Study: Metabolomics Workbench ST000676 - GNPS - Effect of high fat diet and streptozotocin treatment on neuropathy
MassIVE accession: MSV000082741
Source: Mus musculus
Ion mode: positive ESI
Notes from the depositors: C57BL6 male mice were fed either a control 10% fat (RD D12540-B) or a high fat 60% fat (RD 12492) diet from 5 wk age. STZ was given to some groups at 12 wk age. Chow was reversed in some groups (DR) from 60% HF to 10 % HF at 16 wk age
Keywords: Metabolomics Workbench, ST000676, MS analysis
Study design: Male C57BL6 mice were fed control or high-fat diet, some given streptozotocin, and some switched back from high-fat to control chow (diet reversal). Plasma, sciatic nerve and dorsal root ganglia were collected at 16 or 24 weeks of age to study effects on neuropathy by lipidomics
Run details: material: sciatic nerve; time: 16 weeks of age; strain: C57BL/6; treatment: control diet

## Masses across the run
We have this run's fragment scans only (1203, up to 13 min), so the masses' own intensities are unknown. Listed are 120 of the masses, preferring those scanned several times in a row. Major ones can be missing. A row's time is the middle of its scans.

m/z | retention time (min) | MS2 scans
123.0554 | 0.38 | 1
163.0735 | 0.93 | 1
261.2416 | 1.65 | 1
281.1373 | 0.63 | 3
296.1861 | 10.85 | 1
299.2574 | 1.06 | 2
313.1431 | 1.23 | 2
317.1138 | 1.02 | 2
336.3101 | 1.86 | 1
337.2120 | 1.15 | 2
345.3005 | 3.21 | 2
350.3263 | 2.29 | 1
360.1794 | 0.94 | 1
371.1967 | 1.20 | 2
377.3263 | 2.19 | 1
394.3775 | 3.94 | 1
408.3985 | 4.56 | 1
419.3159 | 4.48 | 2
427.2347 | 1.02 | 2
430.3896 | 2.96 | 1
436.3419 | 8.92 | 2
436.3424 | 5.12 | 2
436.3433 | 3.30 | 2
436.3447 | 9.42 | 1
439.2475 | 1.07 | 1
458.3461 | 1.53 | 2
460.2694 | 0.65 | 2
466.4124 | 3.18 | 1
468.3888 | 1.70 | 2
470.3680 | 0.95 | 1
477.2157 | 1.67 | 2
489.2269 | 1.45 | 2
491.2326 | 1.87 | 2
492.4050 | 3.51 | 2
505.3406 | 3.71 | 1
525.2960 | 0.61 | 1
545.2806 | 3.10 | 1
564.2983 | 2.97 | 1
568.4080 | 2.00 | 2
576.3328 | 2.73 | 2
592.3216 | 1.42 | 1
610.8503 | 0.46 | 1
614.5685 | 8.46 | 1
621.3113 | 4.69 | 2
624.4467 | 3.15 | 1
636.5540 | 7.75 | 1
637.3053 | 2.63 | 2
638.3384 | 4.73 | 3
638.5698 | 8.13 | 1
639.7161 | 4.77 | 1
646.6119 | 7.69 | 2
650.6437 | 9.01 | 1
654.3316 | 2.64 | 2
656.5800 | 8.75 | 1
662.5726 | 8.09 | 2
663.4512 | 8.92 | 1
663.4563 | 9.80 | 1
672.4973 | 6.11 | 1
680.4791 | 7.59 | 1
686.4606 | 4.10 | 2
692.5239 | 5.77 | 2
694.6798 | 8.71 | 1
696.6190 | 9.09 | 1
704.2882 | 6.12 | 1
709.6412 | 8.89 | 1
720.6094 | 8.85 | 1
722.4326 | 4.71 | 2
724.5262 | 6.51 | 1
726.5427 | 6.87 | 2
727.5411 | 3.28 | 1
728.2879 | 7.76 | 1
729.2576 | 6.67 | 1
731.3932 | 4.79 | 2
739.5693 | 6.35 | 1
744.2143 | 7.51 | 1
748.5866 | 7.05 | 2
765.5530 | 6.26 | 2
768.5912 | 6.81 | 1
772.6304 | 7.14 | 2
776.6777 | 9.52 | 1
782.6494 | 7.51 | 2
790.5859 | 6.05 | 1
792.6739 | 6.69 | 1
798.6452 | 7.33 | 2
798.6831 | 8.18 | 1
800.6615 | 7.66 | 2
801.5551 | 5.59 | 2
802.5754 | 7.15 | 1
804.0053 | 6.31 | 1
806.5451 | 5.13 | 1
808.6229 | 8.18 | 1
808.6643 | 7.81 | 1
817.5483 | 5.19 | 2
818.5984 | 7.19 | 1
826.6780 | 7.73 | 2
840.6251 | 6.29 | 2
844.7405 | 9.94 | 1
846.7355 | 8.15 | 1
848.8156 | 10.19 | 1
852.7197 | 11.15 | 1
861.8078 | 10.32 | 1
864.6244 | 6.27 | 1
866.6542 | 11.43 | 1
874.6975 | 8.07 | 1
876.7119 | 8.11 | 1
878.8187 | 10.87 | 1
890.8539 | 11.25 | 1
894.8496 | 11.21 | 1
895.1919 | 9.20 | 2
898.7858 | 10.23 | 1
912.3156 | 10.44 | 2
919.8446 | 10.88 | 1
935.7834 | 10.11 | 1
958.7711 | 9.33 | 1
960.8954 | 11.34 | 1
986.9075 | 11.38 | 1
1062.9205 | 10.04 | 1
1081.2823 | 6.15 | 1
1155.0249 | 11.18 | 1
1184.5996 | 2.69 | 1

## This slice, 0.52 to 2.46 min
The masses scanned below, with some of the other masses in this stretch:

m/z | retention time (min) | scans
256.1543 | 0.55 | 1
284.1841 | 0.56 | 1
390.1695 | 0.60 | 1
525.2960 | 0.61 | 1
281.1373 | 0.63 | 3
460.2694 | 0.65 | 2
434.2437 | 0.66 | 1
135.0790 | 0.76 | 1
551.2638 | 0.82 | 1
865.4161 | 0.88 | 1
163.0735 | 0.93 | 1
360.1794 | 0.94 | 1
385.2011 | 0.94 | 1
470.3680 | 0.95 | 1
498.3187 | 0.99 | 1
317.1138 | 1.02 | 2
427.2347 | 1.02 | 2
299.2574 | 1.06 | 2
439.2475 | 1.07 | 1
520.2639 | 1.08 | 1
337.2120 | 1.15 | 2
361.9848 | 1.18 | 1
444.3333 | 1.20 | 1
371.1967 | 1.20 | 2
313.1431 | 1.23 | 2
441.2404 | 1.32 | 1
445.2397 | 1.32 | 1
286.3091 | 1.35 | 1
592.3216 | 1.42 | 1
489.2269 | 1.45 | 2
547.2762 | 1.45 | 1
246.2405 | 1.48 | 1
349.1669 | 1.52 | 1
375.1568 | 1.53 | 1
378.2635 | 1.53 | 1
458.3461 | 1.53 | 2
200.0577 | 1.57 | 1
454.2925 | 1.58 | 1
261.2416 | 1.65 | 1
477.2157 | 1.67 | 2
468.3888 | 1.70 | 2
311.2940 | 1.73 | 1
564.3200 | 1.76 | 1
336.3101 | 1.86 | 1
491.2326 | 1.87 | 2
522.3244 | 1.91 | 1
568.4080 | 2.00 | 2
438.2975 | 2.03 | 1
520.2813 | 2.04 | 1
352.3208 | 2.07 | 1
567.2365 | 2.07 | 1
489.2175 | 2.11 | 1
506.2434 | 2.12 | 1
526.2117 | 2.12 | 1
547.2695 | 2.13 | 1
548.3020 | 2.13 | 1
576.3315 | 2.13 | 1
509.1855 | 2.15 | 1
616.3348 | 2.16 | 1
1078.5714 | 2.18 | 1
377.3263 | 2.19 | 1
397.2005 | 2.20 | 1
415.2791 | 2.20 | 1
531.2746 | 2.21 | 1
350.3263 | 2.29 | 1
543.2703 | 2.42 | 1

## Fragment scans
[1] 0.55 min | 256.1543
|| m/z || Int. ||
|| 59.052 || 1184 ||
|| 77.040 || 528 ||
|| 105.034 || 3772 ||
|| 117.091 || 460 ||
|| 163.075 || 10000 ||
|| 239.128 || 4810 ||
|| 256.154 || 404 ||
C13H22NO4+; most likely C13H18O4 as [M+NH4]+. No structure assigned. Estimated probability 0.99. Class: Benzene and substituted derivatives.
Structure candidates for C13H18O4 [M+NH4]+, most likely first: COCCOCCCOC(=O)c1ccccc1 (in silico) 0.06; 1-(1-hydroxypropan-2-yloxy)propan-2-yl benzoate, CC(CO)OCC(C)OC(=O)c1ccccc1 0.04; 2-(1-hydroxypropan-2-yloxy)propyl benzoate, CC(CO)OC(C)COC(=O)c1ccccc1 0.03; something else 0.87
Peak formulas, by exact mass: m/z 105.034 C7H5O+; m/z 117.091 C6H13O2+; m/z 163.075 C10H11O2+; m/z 239.128 C13H19O4+ (loss of NH3); m/z 256.154 C13H22NO4+ precursor

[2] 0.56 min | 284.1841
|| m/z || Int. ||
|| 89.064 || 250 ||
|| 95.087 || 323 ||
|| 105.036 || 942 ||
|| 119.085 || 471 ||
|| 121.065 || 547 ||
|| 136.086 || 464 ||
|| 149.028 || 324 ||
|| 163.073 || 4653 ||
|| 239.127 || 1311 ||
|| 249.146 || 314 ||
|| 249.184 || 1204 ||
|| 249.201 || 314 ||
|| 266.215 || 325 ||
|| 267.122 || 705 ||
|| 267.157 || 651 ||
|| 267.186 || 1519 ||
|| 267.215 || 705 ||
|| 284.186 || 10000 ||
Neutral losses: NH3 to 267.157, C2H7N to 239.127. Fragments with one fitting formula: 136.086 C7H10N3+, 119.085 C9H11+.

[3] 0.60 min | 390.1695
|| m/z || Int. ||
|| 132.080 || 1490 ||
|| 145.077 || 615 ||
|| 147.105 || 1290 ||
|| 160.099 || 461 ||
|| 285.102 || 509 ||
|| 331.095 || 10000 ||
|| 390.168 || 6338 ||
Tentatively CCN(CC[N+](C)(C)C)c1ccc(N=Nc2ccc([N+](=O)[O-])cc2Cl)cc1 (C19H25ClN5O2, [M]+). Estimated probability 0.69. Class: Benzene and substituted derivatives.
Structure candidates for C19H25ClN5O2 [M]+, most likely first: CCN(CC[N+](C)(C)C)c1ccc(N=Nc2ccc([N+](=O)[O-])cc2Cl)cc1 0.69; something else 0.31
Peak formulas, by exact mass: m/z 132.080 C9H10N+; m/z 145.077 C8H14Cl+; m/z 147.105 C10H13N+•; m/z 331.095 C16H16ClN4O2+ (loss of C3H9N); m/z 390.168 C19H25ClN5O2+ precursor

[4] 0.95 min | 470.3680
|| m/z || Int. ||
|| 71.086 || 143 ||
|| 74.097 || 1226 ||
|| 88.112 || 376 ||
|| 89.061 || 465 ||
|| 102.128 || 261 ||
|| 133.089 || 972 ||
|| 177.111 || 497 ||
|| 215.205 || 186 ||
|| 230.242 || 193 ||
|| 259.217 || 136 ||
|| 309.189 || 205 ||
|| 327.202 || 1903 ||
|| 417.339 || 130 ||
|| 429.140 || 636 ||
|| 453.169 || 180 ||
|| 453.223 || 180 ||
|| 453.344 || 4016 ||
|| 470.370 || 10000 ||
Ion formula C23H52NO8+; adduct and structure open. Estimated probability 0.98. Class: Organooxygen compounds.
Peak formulas, by exact mass: m/z 327.202 C14H31O8+; m/z 453.344 C23H49O8+ (loss of NH3); m/z 470.370 C23H52NO8+ precursor

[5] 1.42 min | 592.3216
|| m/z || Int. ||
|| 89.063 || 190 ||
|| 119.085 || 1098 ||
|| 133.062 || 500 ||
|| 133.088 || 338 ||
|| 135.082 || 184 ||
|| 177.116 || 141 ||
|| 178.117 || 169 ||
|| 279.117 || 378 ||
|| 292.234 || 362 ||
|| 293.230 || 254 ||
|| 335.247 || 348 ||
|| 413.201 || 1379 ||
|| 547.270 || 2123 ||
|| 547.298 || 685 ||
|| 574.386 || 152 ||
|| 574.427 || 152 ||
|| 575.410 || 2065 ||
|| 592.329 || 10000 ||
Neutral losses: CH3NO to 547.298. Fragments with one fitting formula: 119.085 C9H11+.

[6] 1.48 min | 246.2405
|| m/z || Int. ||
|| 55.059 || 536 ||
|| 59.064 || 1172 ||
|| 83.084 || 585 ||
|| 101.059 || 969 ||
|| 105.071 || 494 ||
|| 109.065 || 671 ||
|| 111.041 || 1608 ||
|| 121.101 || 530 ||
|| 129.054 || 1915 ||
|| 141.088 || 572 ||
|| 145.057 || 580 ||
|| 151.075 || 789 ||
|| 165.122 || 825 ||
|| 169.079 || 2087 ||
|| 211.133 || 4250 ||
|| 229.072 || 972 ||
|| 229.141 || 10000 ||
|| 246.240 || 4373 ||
No annotation.

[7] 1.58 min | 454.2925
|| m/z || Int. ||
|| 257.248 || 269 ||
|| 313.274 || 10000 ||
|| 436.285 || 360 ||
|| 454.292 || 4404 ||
Ion formula C21H45NO7P+; adduct and structure open. Estimated probability 0.99. Class: Glycerophospholipids.
Peak formulas, by exact mass: m/z 313.274 C19H37O3+; m/z 454.292 C21H45NO7P+ precursor

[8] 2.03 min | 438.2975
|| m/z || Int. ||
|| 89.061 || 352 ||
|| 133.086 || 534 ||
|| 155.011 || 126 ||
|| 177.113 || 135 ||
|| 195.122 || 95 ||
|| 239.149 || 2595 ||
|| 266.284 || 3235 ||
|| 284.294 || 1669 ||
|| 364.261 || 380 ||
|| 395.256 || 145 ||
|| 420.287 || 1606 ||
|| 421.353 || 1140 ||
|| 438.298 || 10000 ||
Ion formula probably C21H45NO6P+. Estimated probability 0.53.
Peak formulas, by exact mass: m/z 266.284 C18H36N+; m/z 284.294 C18H38NO+; m/z 364.261 C18H39NO4P+ (loss of C3H6O2); m/z 395.256 C19H40O6P+ (loss of C2H5N); m/z 420.287 C21H43NO5P+ (loss of H2O); m/z 438.298 C21H45NO6P+ precursor

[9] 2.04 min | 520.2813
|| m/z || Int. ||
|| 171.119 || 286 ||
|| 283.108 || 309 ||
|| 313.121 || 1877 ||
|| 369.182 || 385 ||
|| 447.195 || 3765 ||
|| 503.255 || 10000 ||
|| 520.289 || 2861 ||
Neutral losses: NH3 to 503.255. Formula candidates: C27H42N3O5S+, score 0.26.

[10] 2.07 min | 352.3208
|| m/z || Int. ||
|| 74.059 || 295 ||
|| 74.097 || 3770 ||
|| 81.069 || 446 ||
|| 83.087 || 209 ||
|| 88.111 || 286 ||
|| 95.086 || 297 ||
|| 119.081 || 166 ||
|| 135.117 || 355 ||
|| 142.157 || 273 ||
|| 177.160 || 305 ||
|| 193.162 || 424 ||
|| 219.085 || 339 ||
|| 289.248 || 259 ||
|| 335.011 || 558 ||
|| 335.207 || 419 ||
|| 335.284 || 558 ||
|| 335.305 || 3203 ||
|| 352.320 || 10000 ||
Ion formula probably C22H42NO2+.

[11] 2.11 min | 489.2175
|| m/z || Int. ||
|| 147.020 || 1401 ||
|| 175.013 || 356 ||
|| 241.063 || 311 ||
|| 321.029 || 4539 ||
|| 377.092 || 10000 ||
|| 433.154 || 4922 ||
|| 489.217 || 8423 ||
Ion formula probably C23H39O7P2+. Another ion of the same compound would help confirm this. Estimated probability 0.79.
Peak formulas, by exact mass: m/z 147.020 C5H8O3P+; m/z 321.029 C11H15O7P2+; m/z 377.092 C15H23O7P2+; m/z 433.154 C19H31O7P2+ (loss of C4H8); m/z 489.217 C23H39O7P2+ precursor

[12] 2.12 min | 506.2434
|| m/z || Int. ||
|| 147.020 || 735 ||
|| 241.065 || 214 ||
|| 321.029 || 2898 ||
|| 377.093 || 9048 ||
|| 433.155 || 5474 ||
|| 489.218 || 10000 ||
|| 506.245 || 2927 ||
C23H42NO7P2+; most likely C23H38O7P2 as [M+NH4]+. No structure assigned. Estimated probability 0.81.
Structure candidates for C23H38O7P2 [M+NH4]+, most likely first: CC(C)(C)c1cc(C(C)(C)C)c(OP2OCC3(CO2)COP(=O)(O)OC3)c(C(C)(C)C)c1 (in silico) 0.18; something else 0.82
Peak formulas, by exact mass: m/z 147.020 C5H8O3P+; m/z 321.029 C11H15O7P2+; m/z 377.093 C15H23O7P2+; m/z 433.155 C19H31O7P2+ (loss of C4H11N); m/z 489.218 C23H39O7P2+ (loss of NH3); m/z 506.245 C23H42NO7P2+ precursor

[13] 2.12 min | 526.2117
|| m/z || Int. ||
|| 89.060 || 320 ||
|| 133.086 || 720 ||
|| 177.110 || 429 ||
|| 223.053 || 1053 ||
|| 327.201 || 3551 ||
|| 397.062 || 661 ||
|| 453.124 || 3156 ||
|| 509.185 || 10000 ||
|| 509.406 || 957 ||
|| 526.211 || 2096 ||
Neutral losses: NH3 to 509.185. Fragments with one fitting formula: 133.086 C6H13O3+.

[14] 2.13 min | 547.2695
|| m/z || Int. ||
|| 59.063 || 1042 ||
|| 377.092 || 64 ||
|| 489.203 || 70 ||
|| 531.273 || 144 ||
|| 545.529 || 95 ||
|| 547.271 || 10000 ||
Ion formula probably C25H45N2O7P2+. Another ion of the same compound would help confirm this.

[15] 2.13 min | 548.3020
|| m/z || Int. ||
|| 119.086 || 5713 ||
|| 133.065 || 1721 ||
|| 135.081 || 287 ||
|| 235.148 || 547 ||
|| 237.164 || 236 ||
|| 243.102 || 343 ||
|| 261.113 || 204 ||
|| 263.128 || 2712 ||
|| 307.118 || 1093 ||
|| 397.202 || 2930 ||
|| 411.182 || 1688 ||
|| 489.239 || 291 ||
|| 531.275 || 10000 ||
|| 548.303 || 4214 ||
C33H42NO6+; most likely C33H38O6 as [M+NH4]+. No structure assigned. Estimated probability 0.90.
Peak formulas, by exact mass: m/z 119.086 C9H11+; m/z 133.065 C9H9O+; m/z 235.148 C18H19+; m/z 263.128 C15H19O4+; m/z 307.118 C16H19O6+; m/z 397.202 C24H29O5+; m/z 411.182 C24H27O6+; m/z 531.275 C33H39O6+ (loss of NH3); m/z 548.303 C33H42NO6+ precursor

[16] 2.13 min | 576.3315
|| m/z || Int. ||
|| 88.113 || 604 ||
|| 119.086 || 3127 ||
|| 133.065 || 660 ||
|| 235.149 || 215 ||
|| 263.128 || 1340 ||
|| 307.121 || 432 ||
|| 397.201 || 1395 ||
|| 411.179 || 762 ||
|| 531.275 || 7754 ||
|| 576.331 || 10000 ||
Neutral losses: C2H7N to 531.275. Fragments with one fitting formula: 119.086 C9H11+. Formula candidates: C35H46NO6+, score 0.43.

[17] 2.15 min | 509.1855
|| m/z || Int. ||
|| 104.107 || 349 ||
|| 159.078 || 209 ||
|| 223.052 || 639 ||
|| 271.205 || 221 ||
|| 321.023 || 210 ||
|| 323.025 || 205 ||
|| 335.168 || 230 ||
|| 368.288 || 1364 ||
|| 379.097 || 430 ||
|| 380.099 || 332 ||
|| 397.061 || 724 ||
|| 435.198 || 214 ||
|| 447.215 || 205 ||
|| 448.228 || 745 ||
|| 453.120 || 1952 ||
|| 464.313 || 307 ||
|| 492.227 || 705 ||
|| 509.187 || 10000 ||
Neutral losses: C4H8 to 453.120. Fragments with one fitting formula: 104.107 C5H14NO+. Possible markers: 104.107 (choline).

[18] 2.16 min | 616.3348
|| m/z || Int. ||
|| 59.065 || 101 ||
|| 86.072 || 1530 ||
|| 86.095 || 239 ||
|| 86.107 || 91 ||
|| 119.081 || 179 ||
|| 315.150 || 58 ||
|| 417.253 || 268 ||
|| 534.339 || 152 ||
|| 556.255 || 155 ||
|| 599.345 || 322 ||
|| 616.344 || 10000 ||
Fragments with one fitting formula: 119.081 C4H11N2O2+, 86.095 C5H12N+. Possible markers: 86.095 (leucine or isoleucine immonium).

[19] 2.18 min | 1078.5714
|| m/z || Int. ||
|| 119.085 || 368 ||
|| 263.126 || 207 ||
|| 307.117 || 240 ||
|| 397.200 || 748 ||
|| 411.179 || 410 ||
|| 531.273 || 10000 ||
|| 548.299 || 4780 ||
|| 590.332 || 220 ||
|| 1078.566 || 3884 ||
Elutes with scan 15, and the two masses fit one molecule, C33H38O6, as [M+NH4]+ there and [2M+NH4]+ here. So this ion is probably C66H80NO12+.

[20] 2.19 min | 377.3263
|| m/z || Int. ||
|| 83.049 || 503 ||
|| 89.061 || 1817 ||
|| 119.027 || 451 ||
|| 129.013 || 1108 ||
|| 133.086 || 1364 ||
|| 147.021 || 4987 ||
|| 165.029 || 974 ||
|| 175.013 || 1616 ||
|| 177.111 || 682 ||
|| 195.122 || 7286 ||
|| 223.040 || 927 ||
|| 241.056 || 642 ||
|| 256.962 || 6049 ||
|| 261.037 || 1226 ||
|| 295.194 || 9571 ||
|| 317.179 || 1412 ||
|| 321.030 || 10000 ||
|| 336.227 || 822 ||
Ion formula probably C21H45O5+.

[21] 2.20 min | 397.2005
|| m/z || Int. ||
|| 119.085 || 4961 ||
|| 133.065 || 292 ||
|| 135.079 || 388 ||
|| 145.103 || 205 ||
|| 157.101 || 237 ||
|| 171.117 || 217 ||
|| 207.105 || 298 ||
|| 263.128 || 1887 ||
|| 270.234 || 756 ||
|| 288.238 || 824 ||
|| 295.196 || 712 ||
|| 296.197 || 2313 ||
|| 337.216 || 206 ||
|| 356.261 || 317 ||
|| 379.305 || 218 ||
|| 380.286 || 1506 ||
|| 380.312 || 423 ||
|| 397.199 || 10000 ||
Ion formula probably C24H29O5+. Estimated probability 0.66.
Structure candidates for C24H30O6 [M+H-H2O]+, most likely first: Dimethyldibenzylidene sorbitol, Cc1ccc(C2OC3COC(c4ccc(C)c(C)c4)OC3C(C(O)CO)O2)cc1C 0.17; something else 0.83
Peak formulas, by exact mass: m/z 119.085 C9H11+; m/z 133.065 C9H9O+; m/z 157.101 C12H13+; m/z 171.117 C13H15+; m/z 263.128 C15H19O4+; m/z 397.199 C24H29O5+ precursor

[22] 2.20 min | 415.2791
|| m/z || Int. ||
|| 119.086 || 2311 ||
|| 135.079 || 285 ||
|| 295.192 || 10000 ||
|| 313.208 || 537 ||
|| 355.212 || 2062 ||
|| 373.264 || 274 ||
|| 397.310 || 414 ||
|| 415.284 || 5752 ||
Fragments with one fitting formula: 119.086 C9H11+. Formula candidates: C21H39N2O6+, score 0.09.

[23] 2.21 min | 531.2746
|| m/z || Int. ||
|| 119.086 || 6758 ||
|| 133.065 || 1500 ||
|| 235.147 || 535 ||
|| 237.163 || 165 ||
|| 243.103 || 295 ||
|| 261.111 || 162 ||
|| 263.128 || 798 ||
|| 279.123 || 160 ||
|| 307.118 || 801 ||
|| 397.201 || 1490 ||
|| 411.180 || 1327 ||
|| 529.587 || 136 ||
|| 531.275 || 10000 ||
Elutes with scan 15, and together they fit one molecule, C33H38O6, as [M+NH4]+ there and [M+H]+ here. That would make the ion C33H39O6+.
Peak formulas, by exact mass: m/z 119.086 C9H11+; m/z 133.065 C9H9O+; m/z 235.147 C18H19+; m/z 263.128 C15H19O4+; m/z 307.118 C16H19O6+; m/z 397.201 C24H29O5+; m/z 411.180 C24H27O6+; m/z 531.275 C33H39O6+ precursor

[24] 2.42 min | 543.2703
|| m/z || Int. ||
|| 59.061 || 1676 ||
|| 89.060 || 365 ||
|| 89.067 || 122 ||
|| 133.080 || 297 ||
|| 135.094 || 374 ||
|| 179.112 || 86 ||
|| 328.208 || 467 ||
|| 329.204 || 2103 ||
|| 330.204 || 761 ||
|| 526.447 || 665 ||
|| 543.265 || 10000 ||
Fragments with one fitting formula: 89.060 C4H9O2+, 59.061 C2H7N2+. Possible markers: 89.060 (polyethylene glycol unit).

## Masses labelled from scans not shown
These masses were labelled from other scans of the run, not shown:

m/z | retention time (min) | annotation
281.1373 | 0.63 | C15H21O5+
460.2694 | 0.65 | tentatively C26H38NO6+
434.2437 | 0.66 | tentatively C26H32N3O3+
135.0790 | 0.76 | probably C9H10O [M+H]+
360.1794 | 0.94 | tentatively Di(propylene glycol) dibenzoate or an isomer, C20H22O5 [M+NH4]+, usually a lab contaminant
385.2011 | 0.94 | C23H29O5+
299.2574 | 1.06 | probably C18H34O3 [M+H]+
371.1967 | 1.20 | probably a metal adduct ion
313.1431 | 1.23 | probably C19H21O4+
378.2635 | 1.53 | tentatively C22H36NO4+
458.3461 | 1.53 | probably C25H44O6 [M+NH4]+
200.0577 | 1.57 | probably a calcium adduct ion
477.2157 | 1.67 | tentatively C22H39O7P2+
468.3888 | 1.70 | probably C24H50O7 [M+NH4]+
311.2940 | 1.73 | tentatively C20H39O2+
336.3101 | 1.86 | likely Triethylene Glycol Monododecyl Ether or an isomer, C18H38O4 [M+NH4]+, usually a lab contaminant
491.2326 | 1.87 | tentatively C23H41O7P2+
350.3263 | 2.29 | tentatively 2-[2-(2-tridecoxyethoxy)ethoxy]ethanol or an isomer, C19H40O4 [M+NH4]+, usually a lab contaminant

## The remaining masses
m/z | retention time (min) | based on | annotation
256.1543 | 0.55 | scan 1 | probably C13H18O4 [M+NH4]+
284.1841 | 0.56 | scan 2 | unknown
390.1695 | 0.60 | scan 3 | tentatively CCN(CC[N+](C)(C)C)c1ccc(N=Nc2ccc([N+](=O)[O-])cc2Cl)cc1, C19H25ClN5O2 [M]+, usually a lab contaminant
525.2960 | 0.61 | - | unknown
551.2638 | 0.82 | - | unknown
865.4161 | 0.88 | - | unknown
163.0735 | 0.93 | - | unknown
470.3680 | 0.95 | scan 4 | C23H52NO8+
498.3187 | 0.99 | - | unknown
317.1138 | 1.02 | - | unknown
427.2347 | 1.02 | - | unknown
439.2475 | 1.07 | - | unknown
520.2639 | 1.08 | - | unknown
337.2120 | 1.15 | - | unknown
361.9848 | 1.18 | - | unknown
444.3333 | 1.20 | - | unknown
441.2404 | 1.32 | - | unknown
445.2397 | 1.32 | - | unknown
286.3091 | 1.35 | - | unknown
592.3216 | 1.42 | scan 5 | unknown
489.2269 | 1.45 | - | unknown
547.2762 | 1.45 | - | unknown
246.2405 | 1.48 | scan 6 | unknown
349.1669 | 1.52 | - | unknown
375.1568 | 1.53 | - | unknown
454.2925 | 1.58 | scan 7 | C21H45NO7P+
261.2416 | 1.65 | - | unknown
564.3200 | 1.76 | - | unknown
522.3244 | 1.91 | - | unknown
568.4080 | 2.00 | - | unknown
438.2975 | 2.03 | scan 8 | tentatively C21H45NO6P+
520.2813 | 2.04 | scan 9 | unknown
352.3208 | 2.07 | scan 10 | tentatively C22H42NO2+
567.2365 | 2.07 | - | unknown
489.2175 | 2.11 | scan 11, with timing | probably [M+H]+ of the molecule that gives 506.2434 (C23H38O7P2)
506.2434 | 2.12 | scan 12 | probably C23H38O7P2 [M+NH4]+
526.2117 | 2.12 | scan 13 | unknown
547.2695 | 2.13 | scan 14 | tentatively C25H45N2O7P2+
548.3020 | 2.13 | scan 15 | probably C33H38O6 [M+NH4]+
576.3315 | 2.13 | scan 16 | unknown
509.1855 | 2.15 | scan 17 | unknown
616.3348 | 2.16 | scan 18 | unknown
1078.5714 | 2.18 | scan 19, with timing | probably [2M+NH4]+ of the molecule that gives 548.3020 (C33H38O6)
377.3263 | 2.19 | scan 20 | tentatively C21H45O5+
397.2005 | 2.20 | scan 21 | tentatively C24H29O5+
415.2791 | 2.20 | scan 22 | unknown
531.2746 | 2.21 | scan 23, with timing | probably [M+H]+ of the molecule that gives 548.3020 (C33H38O6)
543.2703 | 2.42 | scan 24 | unknown

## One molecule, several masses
- At 2.12 min, 2 masses probably come from one molecule, C23H38O7P2: 506.2434 [M+NH4]+ and 489.2175 [M+H]+.
- At 2.13 min, 3 masses probably come from one molecule, C33H38O6: 548.3020 [M+NH4]+, 531.2746 [M+H]+ and 1078.5714 [2M+NH4]+.